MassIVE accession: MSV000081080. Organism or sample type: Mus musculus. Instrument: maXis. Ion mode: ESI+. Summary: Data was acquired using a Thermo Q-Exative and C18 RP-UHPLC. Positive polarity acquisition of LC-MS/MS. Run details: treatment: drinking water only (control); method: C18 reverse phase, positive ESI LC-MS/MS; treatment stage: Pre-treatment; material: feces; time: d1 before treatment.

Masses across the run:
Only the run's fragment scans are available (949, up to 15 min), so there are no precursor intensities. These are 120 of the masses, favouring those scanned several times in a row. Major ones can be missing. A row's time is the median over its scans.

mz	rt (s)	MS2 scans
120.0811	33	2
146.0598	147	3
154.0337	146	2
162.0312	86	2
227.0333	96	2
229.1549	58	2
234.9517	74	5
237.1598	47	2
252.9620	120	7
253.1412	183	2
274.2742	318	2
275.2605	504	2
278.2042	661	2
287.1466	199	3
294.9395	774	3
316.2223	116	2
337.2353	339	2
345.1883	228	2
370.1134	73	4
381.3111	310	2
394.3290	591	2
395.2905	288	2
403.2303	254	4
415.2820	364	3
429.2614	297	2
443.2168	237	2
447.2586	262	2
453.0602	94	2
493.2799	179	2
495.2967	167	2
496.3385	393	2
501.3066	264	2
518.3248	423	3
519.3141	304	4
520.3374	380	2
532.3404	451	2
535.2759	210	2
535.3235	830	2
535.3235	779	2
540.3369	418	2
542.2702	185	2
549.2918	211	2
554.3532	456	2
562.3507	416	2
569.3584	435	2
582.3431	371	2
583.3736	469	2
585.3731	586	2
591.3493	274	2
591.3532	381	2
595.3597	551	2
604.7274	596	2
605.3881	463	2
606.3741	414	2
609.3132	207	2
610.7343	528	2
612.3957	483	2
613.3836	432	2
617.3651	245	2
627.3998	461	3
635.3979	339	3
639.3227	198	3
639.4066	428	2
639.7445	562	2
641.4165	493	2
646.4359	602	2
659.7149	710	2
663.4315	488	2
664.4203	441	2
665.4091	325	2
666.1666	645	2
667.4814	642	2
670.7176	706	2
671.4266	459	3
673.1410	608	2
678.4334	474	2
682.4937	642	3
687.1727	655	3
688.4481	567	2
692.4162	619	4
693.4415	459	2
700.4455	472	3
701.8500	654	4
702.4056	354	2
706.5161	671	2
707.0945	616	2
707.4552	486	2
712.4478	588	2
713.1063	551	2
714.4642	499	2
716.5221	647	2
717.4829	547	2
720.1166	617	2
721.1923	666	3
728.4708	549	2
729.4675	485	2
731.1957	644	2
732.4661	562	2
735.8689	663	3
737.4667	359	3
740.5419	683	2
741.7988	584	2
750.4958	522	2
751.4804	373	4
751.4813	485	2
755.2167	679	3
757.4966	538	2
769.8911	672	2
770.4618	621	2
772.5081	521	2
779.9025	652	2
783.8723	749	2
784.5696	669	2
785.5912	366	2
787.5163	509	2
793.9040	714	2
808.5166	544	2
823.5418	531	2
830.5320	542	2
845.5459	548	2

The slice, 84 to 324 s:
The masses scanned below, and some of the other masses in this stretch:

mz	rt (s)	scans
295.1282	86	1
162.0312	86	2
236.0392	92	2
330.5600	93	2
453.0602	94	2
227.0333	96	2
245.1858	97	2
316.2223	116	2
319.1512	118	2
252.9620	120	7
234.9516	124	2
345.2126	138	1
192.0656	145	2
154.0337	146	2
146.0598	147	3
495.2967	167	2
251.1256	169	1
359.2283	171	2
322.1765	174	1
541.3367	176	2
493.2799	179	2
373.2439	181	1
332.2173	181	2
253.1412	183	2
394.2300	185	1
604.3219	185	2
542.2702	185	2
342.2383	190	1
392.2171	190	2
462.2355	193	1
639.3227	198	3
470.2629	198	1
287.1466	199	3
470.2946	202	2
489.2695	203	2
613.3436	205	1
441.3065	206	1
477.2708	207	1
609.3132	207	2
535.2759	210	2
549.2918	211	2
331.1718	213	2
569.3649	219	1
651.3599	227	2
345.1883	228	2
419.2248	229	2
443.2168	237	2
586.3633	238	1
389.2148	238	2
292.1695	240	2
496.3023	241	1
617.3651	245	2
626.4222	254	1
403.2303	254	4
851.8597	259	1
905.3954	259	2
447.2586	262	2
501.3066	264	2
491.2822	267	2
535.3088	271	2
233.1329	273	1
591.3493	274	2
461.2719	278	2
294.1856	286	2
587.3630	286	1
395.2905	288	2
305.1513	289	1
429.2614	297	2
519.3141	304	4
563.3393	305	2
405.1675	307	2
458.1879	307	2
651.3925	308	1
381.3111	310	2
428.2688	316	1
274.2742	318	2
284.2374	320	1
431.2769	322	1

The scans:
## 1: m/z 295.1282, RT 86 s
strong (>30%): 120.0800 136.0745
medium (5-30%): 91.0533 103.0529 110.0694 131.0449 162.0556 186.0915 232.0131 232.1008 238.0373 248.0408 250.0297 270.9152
C14H19N2O5+; most likely C14H18N2O5 as [M+H]+. No structure assigned.

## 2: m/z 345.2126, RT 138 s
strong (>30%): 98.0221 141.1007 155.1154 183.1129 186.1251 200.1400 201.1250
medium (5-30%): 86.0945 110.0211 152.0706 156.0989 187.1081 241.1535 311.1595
The ion is C15H29N4O5+. This scan alone may not settle the call.

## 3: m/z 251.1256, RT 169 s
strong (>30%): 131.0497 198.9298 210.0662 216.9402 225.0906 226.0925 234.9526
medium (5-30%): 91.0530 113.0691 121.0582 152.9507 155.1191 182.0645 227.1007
Formula: undetermined. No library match.

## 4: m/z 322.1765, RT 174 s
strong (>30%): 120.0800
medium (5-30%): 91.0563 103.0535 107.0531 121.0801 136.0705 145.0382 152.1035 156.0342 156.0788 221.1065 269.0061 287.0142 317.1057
Tentative composition C16H24N3O4+.

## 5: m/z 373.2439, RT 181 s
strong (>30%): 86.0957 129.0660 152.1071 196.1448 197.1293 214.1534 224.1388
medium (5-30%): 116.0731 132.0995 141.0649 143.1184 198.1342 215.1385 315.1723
Tentative composition C17H33N4O5+.
Chance of each structure for C17H32N4O5 [M+H]+: Gln-Ile-Leu, CCC(C)C(NC(=O)C(N)CCC(N)=O)C(=O)NC(CC(C)C)C(=O)O 0.07 | Gln-Ile-Ile, CCC(C)C(NC(=O)C(NC(=O)C(N)CCC(N)=O)C(C)CC)C(=O)O 0.05 | Leu-Gln-Ile, CCC(C)C(NC(=O)C(CCC(N)=O)NC(=O)C(N)CC(C)C)C(=O)O 0.03 | CCC(C)C(NC(=O)C(NC(=O)CNC(=O)C(C)N)C(C)CC)C(=O)O (in silico) 0.03 | not listed 0.82
Peak assignments: 86.0957 C5H12N+ | 129.0660 C5H9N2O2+ | 141.0649 C6H9N2O2+ | 143.1184 C7H15N2O+ | 152.1071 C9H14NO+ | 196.1448 C10H18N3O+ | 214.1534 C10H20N3O2+ | 215.1385 C10H19N2O3+ | 224.1388 C11H18N3O2+

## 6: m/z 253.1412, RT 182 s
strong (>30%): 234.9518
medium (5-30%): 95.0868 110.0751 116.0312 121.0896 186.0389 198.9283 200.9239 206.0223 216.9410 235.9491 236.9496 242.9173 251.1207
Formula: undetermined. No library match.

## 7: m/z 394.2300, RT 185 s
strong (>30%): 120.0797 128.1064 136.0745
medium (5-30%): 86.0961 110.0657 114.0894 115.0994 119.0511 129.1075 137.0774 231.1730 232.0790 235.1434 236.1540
Small ions: 120.0797 C8H10N+, 86.0961 C5H12N+. Often a marker: 120.0797 (phenylalanine immonium); isomers are possible. Formula: undetermined. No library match.

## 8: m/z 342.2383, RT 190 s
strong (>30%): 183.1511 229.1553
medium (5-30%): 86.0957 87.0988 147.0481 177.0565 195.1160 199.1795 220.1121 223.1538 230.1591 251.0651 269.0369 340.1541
C17H32N3O4+; most likely C17H31N3O4 as [M+H]+. No structure assigned. Some main peaks are unassigned, so the spectrum may be mixed.

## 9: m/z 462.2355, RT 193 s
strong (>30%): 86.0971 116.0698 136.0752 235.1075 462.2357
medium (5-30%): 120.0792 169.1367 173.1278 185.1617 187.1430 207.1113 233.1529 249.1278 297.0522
C25H33N3NaO4+; most likely C25H33N3O4 as [M+Na]+. No structure assigned. This ion alone may not settle the call.
Peak assignments: 86.0971 C5H12N+ | 116.0698 C5H10NO2+ | 136.0752 C8H10NO+ | 173.1278 C8H17N2O2+ | 187.1430 C9H19N2O2+ | 207.1113 C11H15N2O2+ | 233.1529 C15H21O2+ | 235.1075 C12H15N2O3+ | 249.1278 C18H17O+ | 462.2357 precursor

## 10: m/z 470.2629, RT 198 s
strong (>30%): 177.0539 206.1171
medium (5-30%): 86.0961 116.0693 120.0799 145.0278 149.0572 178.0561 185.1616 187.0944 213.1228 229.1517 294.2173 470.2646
Small ions: 120.0799 C8H10N+, 86.0961 C5H12N+. Often a marker: 86.0961 (leucine or isoleucine immonium); isomers are possible. Formula: undetermined. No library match.

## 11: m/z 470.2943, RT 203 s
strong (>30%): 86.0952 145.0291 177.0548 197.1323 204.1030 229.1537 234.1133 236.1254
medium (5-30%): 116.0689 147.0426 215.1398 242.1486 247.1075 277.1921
Tentative composition C22H40N5O6+. This scan alone may not settle the call.
Peak assignments: 145.0291 C9H5O2+ | 147.0426 C7H5N3O+• | 177.0548 C10H9O3+ | 197.1323 C15H17+ | 229.1537 C11H21N2O3+ | 234.1133 C13H16NO3+ | 242.1486 C11H20N3O3+ | 247.1075 C13H15N2O3+ | 277.1921 C16H25N2O2+

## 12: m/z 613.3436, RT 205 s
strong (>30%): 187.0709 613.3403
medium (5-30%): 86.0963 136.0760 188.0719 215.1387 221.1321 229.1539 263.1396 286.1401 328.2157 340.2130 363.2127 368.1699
Small ions: 136.0760 C8H10NO+, 86.0963 C5H12N+. Often a marker: 136.0760 (tyrosine immonium), 86.0963 (leucine or isoleucine immonium); isomers are possible. Formula: undetermined. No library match.

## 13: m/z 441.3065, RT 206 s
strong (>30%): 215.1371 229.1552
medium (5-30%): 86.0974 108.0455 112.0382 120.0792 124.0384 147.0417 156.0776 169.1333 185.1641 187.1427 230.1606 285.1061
Small ions: 169.1333 C9H17N2O+, 112.0382 C5H6NO2+. Formula: undetermined. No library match.

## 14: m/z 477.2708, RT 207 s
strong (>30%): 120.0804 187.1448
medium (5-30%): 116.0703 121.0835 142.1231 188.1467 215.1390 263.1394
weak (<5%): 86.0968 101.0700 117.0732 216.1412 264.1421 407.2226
C24H37N4O6+; most likely C24H36N4O6 as [M+H]+. No structure assigned. Class: Polypeptides.
Chance of each structure for C24H36N4O6 [M+H]+: CCC(C)C(NC(=O)C(N)C(C)O)C(=O)NC(Cc1ccccc1)C(=O)N1CCCC1C(=O)O (in silico) 0.13 | CC(C)CC(NC(=O)C(N)C(C)O)C(=O)NC(Cc1ccccc1)C(=O)N1CCCC1C(=O)O (in silico) 0.08 | not listed 0.79
Peak assignments: 116.0703 C5H10NO2+ | 120.0804 C8H10N+ | 142.1231 C8H16NO+ | 215.1390 C10H19N2O3+ | 263.1394 C14H19N2O3+

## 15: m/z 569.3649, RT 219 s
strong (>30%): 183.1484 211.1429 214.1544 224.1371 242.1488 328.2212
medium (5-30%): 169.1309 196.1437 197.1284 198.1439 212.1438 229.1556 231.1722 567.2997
Tentative composition C27H49N6O7+.
Chance of each structure for C27H48N6O7 [M+H]+: CCC(C)C(NC(=O)C(C)NC(=O)C(NC(=O)C1CCCN1)C(C)CC)C(=O)NC(C(=O)NCC(=O)O)C(C)C 0.08 | CC(C)CC(NC(=O)C1CCCN1C(=O)C(CC(C)C)NC(=O)C(N)CCC(N)=O)C(=O)NC(C(=O)O)C(C)C (in silico) 0.04 | not listed 0.88
Peak assignments: 183.1484 C10H19N2O+ | 196.1437 C10H18N3O+ | 197.1284 C10H17N2O2+ | 211.1429 C11H19N2O2+ | 214.1544 C10H20N3O2+ | 229.1556 C14H19N3+• | 231.1722 C14H21N3+• | 242.1488 C11H20N3O3+

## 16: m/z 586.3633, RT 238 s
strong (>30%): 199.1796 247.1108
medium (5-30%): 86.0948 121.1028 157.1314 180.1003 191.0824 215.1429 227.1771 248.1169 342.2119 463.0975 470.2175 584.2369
Tentative composition C28H52N5O6S+.
Peak assignments: 199.1796 C11H23N2O+ | 215.1429 C15H19O+ | 342.2119 C15H28N5O4+

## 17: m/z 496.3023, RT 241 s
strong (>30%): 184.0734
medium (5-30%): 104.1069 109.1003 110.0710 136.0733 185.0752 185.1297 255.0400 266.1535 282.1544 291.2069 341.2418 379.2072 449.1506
A weak lead: PC 15:0, C23H46NO8P, [M+H]+.
Peak assignments: 104.1069 C5H14NO+ | 109.1003 C8H13+ | 184.0734 C5H15NO4P+ | 255.0400 C11H12O5P+ | 266.1535 C18H20NO+ | 291.2069 C15H32O3P+

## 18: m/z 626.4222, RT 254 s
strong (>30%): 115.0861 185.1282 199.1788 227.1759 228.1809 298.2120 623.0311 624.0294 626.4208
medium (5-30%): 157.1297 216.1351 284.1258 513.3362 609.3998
Small ions: 115.0861 C5H11N2O+. Formula: undetermined. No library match.

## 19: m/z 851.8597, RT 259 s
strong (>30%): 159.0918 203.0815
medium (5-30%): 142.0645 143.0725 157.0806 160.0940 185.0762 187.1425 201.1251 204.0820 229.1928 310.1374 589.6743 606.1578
Small ions: 159.0918 C10H11N2+, 142.0645 C10H8N+. Often a marker: 159.0918 (tryptophan immonium); isomers are possible. Formula: undetermined. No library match.

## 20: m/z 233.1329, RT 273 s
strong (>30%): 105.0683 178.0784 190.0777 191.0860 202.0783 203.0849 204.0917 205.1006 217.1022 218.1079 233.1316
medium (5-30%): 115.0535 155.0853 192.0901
The ion is C18H17+. Class: Dibenzocycloheptenes.
Peak assignments: 115.0535 C9H7+ | 155.0853 C12H11+ (C6H6 lost) | 190.0777 C15H10+• | 191.0860 C15H11+ (C3H6 lost) | 203.0849 C16H11+ (C2H6 lost) | 205.1006 C16H13+ (C2H4 lost) | 218.1079 C17H14+• | 233.1316 precursor

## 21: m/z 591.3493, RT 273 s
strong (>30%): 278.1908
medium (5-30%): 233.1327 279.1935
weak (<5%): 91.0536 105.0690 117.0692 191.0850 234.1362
Formula candidates: C28H51N2O11+, score 0.16. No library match.

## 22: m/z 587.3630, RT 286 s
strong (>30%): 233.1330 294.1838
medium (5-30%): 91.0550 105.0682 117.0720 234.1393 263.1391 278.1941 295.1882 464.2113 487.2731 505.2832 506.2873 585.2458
[2M+H]+ of C20H23NO; best candidate, uncertain: Amitriptylinoxide, C[N+](C)([O-])CCC=C1c2ccccc2CCc2ccccc21. This ion alone may not settle the call.
Peak assignments: 91.0550 C7H7+ | 233.1330 C18H17+ | 294.1838 C20H24NO+ | 487.2731 C34H35N2O+ | 505.2832 C34H37N2O2+ (C6H10 lost)

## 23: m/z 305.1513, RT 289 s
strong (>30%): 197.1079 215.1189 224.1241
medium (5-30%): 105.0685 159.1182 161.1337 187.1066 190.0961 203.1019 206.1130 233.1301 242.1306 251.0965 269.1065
Formula: undetermined. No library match.

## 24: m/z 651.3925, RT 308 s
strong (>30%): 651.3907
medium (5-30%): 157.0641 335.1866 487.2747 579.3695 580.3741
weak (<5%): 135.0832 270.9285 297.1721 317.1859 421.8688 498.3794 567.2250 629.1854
Formula: undetermined. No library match.

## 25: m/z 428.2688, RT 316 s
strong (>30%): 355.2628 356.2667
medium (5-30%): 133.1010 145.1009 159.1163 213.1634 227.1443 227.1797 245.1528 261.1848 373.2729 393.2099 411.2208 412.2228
Small ions: 159.1163 C12H15+, 145.1009 C11H13+, 133.1010 C10H13+. Formula: undetermined. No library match.

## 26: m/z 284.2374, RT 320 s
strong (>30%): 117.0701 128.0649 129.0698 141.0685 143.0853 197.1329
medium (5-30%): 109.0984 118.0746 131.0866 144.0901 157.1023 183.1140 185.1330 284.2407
The ion is C20H30N+. This scan alone may not settle the call.
Peak assignments: 117.0701 C9H9+ | 129.0698 C10H9+ | 143.0853 C11H11+ | 185.1330 C14H17+ (C6H13N lost) | 197.1329 C15H17+ (C5H13N lost)

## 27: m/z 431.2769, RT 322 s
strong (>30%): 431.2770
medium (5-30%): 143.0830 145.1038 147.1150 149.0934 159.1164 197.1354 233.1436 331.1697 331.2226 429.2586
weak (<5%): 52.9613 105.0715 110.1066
Tentative composition C24H40NaO5+.

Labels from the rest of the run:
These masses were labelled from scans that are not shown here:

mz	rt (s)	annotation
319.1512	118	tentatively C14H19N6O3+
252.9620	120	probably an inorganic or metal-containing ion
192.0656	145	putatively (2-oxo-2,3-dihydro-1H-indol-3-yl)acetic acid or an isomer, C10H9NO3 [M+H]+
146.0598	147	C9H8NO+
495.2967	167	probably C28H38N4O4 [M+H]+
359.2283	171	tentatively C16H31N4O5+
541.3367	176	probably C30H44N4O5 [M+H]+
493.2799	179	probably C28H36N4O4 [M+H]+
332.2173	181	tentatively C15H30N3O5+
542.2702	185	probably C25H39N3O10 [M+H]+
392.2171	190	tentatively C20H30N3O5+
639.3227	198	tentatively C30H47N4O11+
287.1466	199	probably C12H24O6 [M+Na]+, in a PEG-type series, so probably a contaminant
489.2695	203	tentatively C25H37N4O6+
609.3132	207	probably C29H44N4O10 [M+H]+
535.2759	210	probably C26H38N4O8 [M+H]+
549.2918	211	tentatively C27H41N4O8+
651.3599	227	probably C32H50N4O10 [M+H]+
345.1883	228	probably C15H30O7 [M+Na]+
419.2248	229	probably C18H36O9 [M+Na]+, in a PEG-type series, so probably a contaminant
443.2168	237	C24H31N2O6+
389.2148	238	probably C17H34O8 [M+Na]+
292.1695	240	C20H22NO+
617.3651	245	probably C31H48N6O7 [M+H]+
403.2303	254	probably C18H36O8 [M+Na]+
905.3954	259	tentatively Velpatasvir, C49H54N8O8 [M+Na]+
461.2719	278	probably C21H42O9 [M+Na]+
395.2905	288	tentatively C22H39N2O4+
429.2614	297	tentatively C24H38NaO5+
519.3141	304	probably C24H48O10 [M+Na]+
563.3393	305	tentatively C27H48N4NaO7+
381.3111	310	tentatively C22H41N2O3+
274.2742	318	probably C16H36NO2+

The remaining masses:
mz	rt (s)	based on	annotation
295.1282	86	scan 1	probably C14H18N2O5 [M+H]+
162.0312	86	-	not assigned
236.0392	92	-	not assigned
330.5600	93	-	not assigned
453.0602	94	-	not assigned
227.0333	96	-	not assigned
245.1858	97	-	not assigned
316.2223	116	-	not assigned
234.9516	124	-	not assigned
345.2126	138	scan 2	probably C15H29N4O5+
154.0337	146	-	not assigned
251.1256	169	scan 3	not assigned
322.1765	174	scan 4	tentatively C16H24N3O4+
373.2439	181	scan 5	tentatively C17H33N4O5+
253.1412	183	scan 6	not assigned
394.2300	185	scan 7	not assigned
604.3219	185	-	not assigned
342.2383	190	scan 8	probably C17H31N3O4 [M+H]+ (the spectrum may be mixed)
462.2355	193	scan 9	probably C25H33N3O4 [M+Na]+
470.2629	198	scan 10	not assigned
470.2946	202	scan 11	tentatively C22H40N5O6+
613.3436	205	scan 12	not assigned
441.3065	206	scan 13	not assigned
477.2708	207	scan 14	probably C24H36N4O6 [M+H]+
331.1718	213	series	likely an ethoxylated polymer, in a series 44.026 Da apart in neutral mass
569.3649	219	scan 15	tentatively C27H49N6O7+
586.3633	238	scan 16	tentatively C28H52N5O6S+
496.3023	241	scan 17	tentatively PC 15:0, C23H46NO8P [M+H]+
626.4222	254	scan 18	not assigned
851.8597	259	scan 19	not assigned
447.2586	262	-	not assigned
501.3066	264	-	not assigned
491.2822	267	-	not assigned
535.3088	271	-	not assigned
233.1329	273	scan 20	C18H17+
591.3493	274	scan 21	not assigned
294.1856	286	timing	probably [M+H]+ of the molecule that gives 587.3630 (tentatively Amitriptylinoxide)
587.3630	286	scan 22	tentatively Amitriptylinoxide, C20H23NO [2M+H]+
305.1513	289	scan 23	not assigned
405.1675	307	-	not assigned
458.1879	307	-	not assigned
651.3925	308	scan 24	not assigned
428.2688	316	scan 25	not assigned
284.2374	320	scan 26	probably C20H30N+
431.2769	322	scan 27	tentatively C24H40NaO5+

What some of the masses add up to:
- At 286 s, 2 masses probably come from one molecule, tentatively Amitriptylinoxide (C20H23NO): 587.3630 [2M+H]+ and 294.1856 [M+H]+.